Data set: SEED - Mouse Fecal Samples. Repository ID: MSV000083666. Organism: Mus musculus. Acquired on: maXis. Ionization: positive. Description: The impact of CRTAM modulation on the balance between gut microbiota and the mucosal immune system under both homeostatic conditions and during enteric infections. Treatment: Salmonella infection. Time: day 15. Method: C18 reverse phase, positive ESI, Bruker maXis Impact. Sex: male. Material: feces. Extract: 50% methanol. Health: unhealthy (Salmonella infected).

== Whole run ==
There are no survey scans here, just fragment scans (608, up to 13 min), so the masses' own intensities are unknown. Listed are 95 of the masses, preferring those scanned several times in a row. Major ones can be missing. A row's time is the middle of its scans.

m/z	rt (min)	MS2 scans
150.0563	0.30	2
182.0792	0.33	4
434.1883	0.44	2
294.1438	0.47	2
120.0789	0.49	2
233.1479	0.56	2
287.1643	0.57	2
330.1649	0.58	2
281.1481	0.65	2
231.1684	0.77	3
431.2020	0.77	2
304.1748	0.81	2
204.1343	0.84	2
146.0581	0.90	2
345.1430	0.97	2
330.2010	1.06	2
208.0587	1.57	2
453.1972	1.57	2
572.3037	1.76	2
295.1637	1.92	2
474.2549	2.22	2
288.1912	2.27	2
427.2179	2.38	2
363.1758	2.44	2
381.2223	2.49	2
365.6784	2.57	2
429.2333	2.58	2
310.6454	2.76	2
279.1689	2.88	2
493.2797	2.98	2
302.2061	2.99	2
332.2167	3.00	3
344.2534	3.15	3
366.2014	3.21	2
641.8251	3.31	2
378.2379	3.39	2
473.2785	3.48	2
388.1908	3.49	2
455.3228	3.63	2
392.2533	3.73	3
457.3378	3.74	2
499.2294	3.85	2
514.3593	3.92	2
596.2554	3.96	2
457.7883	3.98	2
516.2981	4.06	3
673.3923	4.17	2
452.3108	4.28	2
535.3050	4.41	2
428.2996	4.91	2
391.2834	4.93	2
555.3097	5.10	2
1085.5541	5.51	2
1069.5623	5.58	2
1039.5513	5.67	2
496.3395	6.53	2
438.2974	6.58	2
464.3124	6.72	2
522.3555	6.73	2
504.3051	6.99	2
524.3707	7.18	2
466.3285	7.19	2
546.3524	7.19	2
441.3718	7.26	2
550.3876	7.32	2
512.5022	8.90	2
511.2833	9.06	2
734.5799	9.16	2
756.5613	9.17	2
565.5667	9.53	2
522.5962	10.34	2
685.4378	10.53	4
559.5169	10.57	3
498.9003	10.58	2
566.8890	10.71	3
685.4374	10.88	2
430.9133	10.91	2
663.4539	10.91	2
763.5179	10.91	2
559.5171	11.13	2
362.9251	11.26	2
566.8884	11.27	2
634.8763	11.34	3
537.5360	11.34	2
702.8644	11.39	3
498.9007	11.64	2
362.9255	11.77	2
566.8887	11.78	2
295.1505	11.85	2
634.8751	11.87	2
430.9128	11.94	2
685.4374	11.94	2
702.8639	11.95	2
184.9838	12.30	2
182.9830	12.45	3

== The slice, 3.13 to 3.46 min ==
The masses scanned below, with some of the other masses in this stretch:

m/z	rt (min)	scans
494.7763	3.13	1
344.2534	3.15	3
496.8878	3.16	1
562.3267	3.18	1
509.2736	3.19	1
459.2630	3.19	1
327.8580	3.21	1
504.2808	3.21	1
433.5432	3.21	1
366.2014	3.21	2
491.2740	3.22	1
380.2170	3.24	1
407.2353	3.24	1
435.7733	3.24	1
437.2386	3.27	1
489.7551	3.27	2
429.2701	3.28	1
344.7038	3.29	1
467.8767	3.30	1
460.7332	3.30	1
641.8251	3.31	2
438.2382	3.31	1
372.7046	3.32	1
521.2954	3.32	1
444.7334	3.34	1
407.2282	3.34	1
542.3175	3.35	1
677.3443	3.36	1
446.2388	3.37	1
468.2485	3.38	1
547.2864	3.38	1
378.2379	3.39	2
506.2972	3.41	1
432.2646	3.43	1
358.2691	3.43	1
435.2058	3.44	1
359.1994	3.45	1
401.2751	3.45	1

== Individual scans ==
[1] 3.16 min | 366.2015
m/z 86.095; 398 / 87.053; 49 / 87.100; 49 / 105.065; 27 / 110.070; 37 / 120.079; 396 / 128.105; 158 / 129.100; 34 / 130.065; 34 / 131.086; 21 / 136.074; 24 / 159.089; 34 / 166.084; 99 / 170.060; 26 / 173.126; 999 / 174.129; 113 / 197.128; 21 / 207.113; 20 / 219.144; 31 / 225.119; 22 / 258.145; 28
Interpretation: Assigned ions: 173.126 C8H17N2O2+, 166.084 C9H12NO2+, 128.105 C7H14NO+, 86.095 C5H12N+. Tentatively Ser-Leu-Phe, CC(C)CC(NC(=O)C(N)CO)C(=O)NC(Cc1ccccc1)C(=O)O or a related isomer (C18H27N3O5, [M+H]+).
Chance of each structure for C18H27N3O5 [M+H]+: Ser-Leu-Phe, CC(C)CC(NC(=O)C(N)CO)C(=O)NC(Cc1ccccc1)C(=O)O: 0.26 | Ser-Ile-Phe, CCC(C)C(NC(=O)C(N)CO)C(=O)NC(Cc1ccccc1)C(=O)O: 0.07 | other: 0.67

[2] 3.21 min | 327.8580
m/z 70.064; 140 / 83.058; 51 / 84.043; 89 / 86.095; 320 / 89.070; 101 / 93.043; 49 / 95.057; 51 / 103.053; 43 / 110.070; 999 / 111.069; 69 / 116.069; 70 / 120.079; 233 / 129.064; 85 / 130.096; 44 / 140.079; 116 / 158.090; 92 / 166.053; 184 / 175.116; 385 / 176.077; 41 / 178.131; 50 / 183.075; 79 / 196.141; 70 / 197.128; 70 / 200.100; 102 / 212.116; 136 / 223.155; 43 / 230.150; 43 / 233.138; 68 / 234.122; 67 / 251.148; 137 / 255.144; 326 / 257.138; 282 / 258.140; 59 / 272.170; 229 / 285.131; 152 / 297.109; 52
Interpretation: By mass alone: 116.069 C5H10NO2+, 89.070 C3H9N2O+, 86.095 C5H12N+, 70.064 C4H8N+. Commonly read as 86.095 (leucine or isoleucine immonium), though other structures fit.

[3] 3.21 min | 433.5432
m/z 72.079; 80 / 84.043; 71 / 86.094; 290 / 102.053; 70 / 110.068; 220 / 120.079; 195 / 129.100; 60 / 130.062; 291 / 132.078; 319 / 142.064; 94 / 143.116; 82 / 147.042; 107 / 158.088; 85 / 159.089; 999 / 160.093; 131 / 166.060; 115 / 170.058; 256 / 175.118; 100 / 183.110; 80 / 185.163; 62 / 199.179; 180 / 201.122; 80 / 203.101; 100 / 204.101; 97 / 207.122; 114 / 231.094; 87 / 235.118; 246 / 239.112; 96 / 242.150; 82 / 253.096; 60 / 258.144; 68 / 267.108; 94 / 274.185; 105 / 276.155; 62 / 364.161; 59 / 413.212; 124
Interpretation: By mass alone: 102.053 C4H8NO2+, 86.094 C5H12N+, 72.079 C4H10N+. Commonly read as 86.094 (leucine or isoleucine immonium), though other structures fit.

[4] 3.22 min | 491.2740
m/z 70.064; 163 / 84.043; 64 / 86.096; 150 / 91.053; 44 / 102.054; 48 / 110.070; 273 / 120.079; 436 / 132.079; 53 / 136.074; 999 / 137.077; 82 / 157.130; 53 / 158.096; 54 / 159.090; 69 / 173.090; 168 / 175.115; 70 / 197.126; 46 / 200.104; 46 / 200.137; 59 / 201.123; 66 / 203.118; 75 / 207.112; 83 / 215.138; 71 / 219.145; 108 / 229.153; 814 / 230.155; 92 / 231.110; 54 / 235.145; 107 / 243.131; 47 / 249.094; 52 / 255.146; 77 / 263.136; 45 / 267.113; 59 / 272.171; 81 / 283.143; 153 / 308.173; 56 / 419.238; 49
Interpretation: By mass alone: 86.096 C5H12N+, 70.064 C4H8N+. Commonly read as 86.096 (leucine or isoleucine immonium), 70.064 (proline immonium), though other structures fit.

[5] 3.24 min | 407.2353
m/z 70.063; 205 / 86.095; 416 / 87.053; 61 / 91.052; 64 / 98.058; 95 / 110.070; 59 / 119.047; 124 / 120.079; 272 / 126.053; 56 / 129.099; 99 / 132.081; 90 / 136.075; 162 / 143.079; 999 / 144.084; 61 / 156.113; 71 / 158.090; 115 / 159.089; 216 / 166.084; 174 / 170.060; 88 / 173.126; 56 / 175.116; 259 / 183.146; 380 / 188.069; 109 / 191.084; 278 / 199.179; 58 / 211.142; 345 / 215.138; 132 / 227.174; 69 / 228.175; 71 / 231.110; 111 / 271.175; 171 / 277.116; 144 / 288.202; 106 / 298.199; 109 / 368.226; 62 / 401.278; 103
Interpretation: By mass alone: 87.053 C3H7N2O+, 86.095 C5H12N+, 70.063 C4H8N+. Commonly read as 86.095 (leucine or isoleucine immonium), 70.063 (proline immonium), though other structures fit.

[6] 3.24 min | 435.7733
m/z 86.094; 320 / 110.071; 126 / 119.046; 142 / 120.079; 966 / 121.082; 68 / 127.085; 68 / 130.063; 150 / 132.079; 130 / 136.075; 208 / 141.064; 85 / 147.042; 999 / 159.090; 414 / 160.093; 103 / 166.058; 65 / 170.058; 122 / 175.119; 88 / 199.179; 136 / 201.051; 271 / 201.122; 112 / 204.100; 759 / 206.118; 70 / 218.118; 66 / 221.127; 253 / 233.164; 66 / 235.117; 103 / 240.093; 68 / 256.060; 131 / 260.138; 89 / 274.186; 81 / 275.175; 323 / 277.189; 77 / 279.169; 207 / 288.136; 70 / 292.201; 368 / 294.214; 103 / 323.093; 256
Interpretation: By mass alone: 86.094 C5H12N+. Commonly read as 86.094 (leucine or isoleucine immonium), though other structures fit.

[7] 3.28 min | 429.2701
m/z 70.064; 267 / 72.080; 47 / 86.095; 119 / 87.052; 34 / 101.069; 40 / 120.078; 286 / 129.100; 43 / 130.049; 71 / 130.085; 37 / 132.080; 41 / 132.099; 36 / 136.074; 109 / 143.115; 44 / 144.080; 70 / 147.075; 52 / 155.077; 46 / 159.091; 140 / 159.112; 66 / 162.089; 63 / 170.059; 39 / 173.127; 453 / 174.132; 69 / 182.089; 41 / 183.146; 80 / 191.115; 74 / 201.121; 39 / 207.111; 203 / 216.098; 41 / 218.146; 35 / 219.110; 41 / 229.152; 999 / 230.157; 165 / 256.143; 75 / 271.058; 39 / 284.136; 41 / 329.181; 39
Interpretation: Ion formula probably C20H37N4O6+.

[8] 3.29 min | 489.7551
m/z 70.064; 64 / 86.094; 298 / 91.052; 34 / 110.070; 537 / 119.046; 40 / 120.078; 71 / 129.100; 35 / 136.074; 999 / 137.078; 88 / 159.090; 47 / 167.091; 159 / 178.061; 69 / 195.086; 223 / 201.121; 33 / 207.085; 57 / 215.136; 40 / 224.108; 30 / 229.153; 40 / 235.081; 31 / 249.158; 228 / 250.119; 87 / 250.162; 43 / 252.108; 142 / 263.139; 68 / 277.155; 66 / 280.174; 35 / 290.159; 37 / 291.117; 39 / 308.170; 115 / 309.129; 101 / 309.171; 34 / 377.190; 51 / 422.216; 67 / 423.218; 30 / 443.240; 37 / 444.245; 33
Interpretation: By mass alone: 86.094 C5H12N+, 70.064 C4H8N+. Commonly read as 86.094 (leucine or isoleucine immonium), though other structures fit.

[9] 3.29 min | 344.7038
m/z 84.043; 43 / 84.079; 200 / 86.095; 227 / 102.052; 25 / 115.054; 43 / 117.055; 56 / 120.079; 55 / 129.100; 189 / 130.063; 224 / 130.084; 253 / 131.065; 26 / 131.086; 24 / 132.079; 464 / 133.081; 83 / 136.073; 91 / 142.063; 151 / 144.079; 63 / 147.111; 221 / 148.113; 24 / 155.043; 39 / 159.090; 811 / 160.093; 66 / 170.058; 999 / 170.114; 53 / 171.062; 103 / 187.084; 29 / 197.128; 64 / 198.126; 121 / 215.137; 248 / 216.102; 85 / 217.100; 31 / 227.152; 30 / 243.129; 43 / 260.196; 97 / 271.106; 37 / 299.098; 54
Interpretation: By mass alone: 86.095 C5H12N+, 84.079 C5H10N+. Commonly read as 86.095 (leucine or isoleucine immonium), 84.079 (lysine or pipecolate immonium), though other structures fit.

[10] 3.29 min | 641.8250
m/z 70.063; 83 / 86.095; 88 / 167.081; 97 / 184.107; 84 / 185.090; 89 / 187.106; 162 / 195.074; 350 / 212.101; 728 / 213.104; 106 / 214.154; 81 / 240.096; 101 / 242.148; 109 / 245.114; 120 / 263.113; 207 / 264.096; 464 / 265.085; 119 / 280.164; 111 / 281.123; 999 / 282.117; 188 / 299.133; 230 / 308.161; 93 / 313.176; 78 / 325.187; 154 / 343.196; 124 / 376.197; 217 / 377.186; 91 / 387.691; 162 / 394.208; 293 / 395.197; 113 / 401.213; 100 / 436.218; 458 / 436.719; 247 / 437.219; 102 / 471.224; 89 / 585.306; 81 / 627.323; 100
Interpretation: By mass alone: 86.095 C5H12N+, 70.063 C4H8N+.

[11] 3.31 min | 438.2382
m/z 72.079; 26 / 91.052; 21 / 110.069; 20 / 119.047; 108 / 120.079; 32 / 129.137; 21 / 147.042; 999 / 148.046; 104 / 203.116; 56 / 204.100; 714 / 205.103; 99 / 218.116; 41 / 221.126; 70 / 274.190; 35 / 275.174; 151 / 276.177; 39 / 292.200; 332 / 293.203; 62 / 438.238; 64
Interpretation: Marker ions: 147.042 coumaroyl acylium. C25H31N3O4, seen as [M+H]+. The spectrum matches Dicoumaroyl Spermidine, O=C(C=Cc1ccc(O)cc1)NCCCCNCCCNC(=O)C=Cc1ccc(O)cc1 (MSI level 2).

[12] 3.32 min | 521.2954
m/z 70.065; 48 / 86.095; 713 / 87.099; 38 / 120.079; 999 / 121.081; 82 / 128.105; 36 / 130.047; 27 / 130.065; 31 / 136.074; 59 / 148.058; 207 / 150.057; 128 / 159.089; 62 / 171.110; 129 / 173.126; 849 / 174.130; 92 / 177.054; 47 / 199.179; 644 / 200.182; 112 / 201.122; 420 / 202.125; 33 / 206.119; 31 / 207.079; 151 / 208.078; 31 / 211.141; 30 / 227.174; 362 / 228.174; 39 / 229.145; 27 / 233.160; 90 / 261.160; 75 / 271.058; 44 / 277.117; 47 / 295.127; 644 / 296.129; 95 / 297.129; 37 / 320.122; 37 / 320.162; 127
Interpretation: Assigned ions: 295.127 C14H19N2O5+, 173.126 C8H17N2O2+, 86.095 C5H12N+. Ion formula probably C26H41N4O7+.

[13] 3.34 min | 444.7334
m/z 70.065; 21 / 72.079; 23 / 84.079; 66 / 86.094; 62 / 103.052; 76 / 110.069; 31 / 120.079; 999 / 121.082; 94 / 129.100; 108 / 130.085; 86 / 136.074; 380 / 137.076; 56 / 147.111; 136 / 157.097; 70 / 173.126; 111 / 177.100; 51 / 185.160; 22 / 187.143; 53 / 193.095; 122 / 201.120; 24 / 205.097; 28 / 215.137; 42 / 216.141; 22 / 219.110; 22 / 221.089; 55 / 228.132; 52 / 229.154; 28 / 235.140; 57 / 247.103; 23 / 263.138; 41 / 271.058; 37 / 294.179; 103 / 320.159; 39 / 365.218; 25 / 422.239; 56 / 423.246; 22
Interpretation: By mass alone: 86.094 C5H12N+, 84.079 C5H10N+.

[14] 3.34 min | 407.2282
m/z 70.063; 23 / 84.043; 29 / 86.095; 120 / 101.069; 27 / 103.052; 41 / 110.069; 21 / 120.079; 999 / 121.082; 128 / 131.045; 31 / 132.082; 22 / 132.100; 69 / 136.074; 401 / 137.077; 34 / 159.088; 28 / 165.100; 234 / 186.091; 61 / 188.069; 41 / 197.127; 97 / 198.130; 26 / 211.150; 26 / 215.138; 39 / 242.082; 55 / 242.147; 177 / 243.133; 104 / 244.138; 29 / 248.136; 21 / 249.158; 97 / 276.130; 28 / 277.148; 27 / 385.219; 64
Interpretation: Assigned product ions: 165.100 C9H13N2O+, 136.074 C8H10NO+. Ion C20H31N4O5+, likely [M+H]+ of C20H30N4O5; structure open.
Chance of each structure for C20H30N4O5 [M+H]+: Phe-Gln-Leu, CC(C)CC(NC(=O)C(CCC(N)=O)NC(=O)C(N)Cc1ccccc1)C(=O)O: 0.05 | Phe-Gln-Ile, CCC(C)C(NC(=O)C(CCC(N)=O)NC(=O)C(N)Cc1ccccc1)C(=O)O: 0.05 | other: 0.90

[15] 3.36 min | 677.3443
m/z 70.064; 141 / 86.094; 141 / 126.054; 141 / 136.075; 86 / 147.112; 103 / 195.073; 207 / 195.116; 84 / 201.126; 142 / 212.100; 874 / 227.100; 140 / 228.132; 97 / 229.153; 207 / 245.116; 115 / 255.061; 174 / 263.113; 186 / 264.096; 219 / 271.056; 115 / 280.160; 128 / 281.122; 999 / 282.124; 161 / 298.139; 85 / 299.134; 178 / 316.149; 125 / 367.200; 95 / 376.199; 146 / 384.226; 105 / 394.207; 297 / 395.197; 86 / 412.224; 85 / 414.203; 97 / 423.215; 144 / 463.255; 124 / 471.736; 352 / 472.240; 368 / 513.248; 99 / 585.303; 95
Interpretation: By mass alone: 86.094 C5H12N+, 70.064 C4H8N+.

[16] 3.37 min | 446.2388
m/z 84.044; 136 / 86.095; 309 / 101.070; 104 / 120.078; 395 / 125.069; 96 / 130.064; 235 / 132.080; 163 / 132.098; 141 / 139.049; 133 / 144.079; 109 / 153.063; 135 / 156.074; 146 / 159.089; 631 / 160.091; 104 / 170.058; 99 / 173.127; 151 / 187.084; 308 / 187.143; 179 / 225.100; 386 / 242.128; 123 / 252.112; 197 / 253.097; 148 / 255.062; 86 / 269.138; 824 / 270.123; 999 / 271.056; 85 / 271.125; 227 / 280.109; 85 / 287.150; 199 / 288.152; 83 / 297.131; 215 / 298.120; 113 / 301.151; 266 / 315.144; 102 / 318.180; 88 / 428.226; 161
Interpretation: Precursor loses H2O to 428.226. Fragments: 225.100 C14H13N2O+, 187.084 C11H11N2O+, 159.089 C10H11N2+, 86.095 C5H12N+. Tentatively CCC(C)C(NC(=O)C(N)CCC(N)=O)C(=O)NC(Cc1c[nH]c2ccccc12)C(=O)O or a related isomer (C22H31N5O5, [M+H]+).

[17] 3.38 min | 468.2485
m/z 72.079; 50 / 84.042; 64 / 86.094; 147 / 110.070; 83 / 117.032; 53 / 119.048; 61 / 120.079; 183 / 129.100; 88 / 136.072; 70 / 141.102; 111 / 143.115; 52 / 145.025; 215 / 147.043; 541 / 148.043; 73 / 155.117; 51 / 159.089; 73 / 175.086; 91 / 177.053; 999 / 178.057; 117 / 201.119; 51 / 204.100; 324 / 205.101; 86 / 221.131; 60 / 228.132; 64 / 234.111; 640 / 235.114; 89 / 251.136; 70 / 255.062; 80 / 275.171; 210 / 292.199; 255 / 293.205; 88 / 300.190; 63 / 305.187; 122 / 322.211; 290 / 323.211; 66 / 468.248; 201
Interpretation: Fragments: 234.111 C13H16NO3+, 204.100 C12H14NO2+, 177.053 C10H9O3+, 147.043 C9H7O2+. Tentatively COc1cc(C=CC(=O)NCCCCN(CCCN)C(=O)C=Cc2ccc(O)cc2)ccc1O or a related isomer (C26H33N3O5, [M+H]+). Class: Cinnamic acids and derivatives.
Chance of each structure for C26H33N3O5 [M+H]+: COc1cc(C=CC(=O)NCCCCN(CCCN)C(=O)C=Cc2ccc(O)cc2)ccc1O: 0.11 | COc1cc(C=CC(=O)NCCCCNCCCNC(=O)C=Cc2ccc(O)cc2)ccc1O: 0.11 | COc1cc(C=CC(=O)N(CCCCN)CCCNC(=O)C=Cc2ccc(O)cc2)ccc1O: 0.10 | COc1cc(C=CC(=O)NCCCNCCCCNC(=O)C=Cc2ccc(O)cc2)ccc1O: 0.05 | other: 0.63

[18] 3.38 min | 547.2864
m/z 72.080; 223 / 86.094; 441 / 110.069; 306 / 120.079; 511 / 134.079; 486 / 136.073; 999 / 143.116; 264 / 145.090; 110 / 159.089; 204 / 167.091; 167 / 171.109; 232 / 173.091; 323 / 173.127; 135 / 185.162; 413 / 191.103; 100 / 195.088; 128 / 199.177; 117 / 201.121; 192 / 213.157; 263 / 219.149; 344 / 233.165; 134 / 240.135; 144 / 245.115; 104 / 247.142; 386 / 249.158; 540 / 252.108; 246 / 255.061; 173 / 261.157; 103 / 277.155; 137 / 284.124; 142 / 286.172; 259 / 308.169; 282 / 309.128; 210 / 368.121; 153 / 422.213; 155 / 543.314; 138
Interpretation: Ion formula probably C26H39N6O7+. This spectrum alone may not be enough to confirm it.

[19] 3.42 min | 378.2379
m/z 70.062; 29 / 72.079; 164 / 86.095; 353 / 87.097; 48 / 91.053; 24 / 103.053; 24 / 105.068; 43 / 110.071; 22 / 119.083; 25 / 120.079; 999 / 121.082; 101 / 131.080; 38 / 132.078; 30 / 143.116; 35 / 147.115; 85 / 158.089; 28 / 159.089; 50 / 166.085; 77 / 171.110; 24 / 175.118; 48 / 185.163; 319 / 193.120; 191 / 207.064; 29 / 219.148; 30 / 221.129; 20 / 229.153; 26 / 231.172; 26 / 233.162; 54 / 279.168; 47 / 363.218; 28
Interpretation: Assigned ions: 193.120 C12H17O2+, 185.163 C10H21N2O+, 166.085 C9H12NO2+, 147.115 C11H15+, 86.095 C5H12N+, 72.079 C4H10N+. Ion C20H32N3O4+, likely [M+H]+ of C20H31N3O4; structure open.
Chance of each structure for C20H31N3O4 [M+H]+: Val-Leu-Phe, CC(C)CC(NC(=O)C(N)C(C)C)C(=O)NC(Cc1ccccc1)C(=O)O: 0.19 | Val-Ile-Phe, CCC(C)C(NC(=O)C(N)C(C)C)C(=O)NC(Cc1ccccc1)C(=O)O: 0.08 | other: 0.73

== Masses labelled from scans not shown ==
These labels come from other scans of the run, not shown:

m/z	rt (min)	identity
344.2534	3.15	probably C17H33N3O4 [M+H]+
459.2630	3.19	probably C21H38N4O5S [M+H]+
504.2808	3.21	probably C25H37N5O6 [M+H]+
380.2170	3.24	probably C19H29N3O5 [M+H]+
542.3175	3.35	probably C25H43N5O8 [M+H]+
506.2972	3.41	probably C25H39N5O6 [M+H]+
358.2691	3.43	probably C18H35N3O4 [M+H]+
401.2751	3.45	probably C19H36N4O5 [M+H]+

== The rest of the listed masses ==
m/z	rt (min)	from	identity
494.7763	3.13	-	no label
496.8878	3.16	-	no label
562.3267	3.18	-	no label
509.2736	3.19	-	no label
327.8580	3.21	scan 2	no label
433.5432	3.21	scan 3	no label
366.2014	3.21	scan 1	tentatively Ser-Leu-Phe or an isomer, C18H27N3O5 [M+H]+
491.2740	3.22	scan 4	no label
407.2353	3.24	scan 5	no label
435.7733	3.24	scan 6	no label
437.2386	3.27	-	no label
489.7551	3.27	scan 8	no label
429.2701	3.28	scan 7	tentatively C20H37N4O6+
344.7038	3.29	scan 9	no label
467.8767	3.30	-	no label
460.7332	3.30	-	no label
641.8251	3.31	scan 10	no label
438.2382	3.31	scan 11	putatively Dicoumaroyl Spermidine, C25H31N3O4 [M+H]+
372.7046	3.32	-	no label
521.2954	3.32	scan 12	tentatively C26H41N4O7+
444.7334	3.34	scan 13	no label
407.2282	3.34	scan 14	probably C20H30N4O5 [M+H]+
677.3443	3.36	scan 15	no label
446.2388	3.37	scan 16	tentatively CCC(C)C(NC(=O)C(N)CCC(N)=O)C(=O)NC(Cc1c[nH]c2ccccc12)C(=O)O or an isomer, C22H31N5O5 [M+H]+
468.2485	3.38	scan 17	tentatively COc1cc(C=CC(=O)NCCCCN(CCCN)C(=O)C=Cc2ccc(O)cc2)ccc1O or an isomer, C26H33N3O5 [M+H]+
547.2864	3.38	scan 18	tentatively C26H39N6O7+
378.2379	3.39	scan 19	probably C20H31N3O4 [M+H]+
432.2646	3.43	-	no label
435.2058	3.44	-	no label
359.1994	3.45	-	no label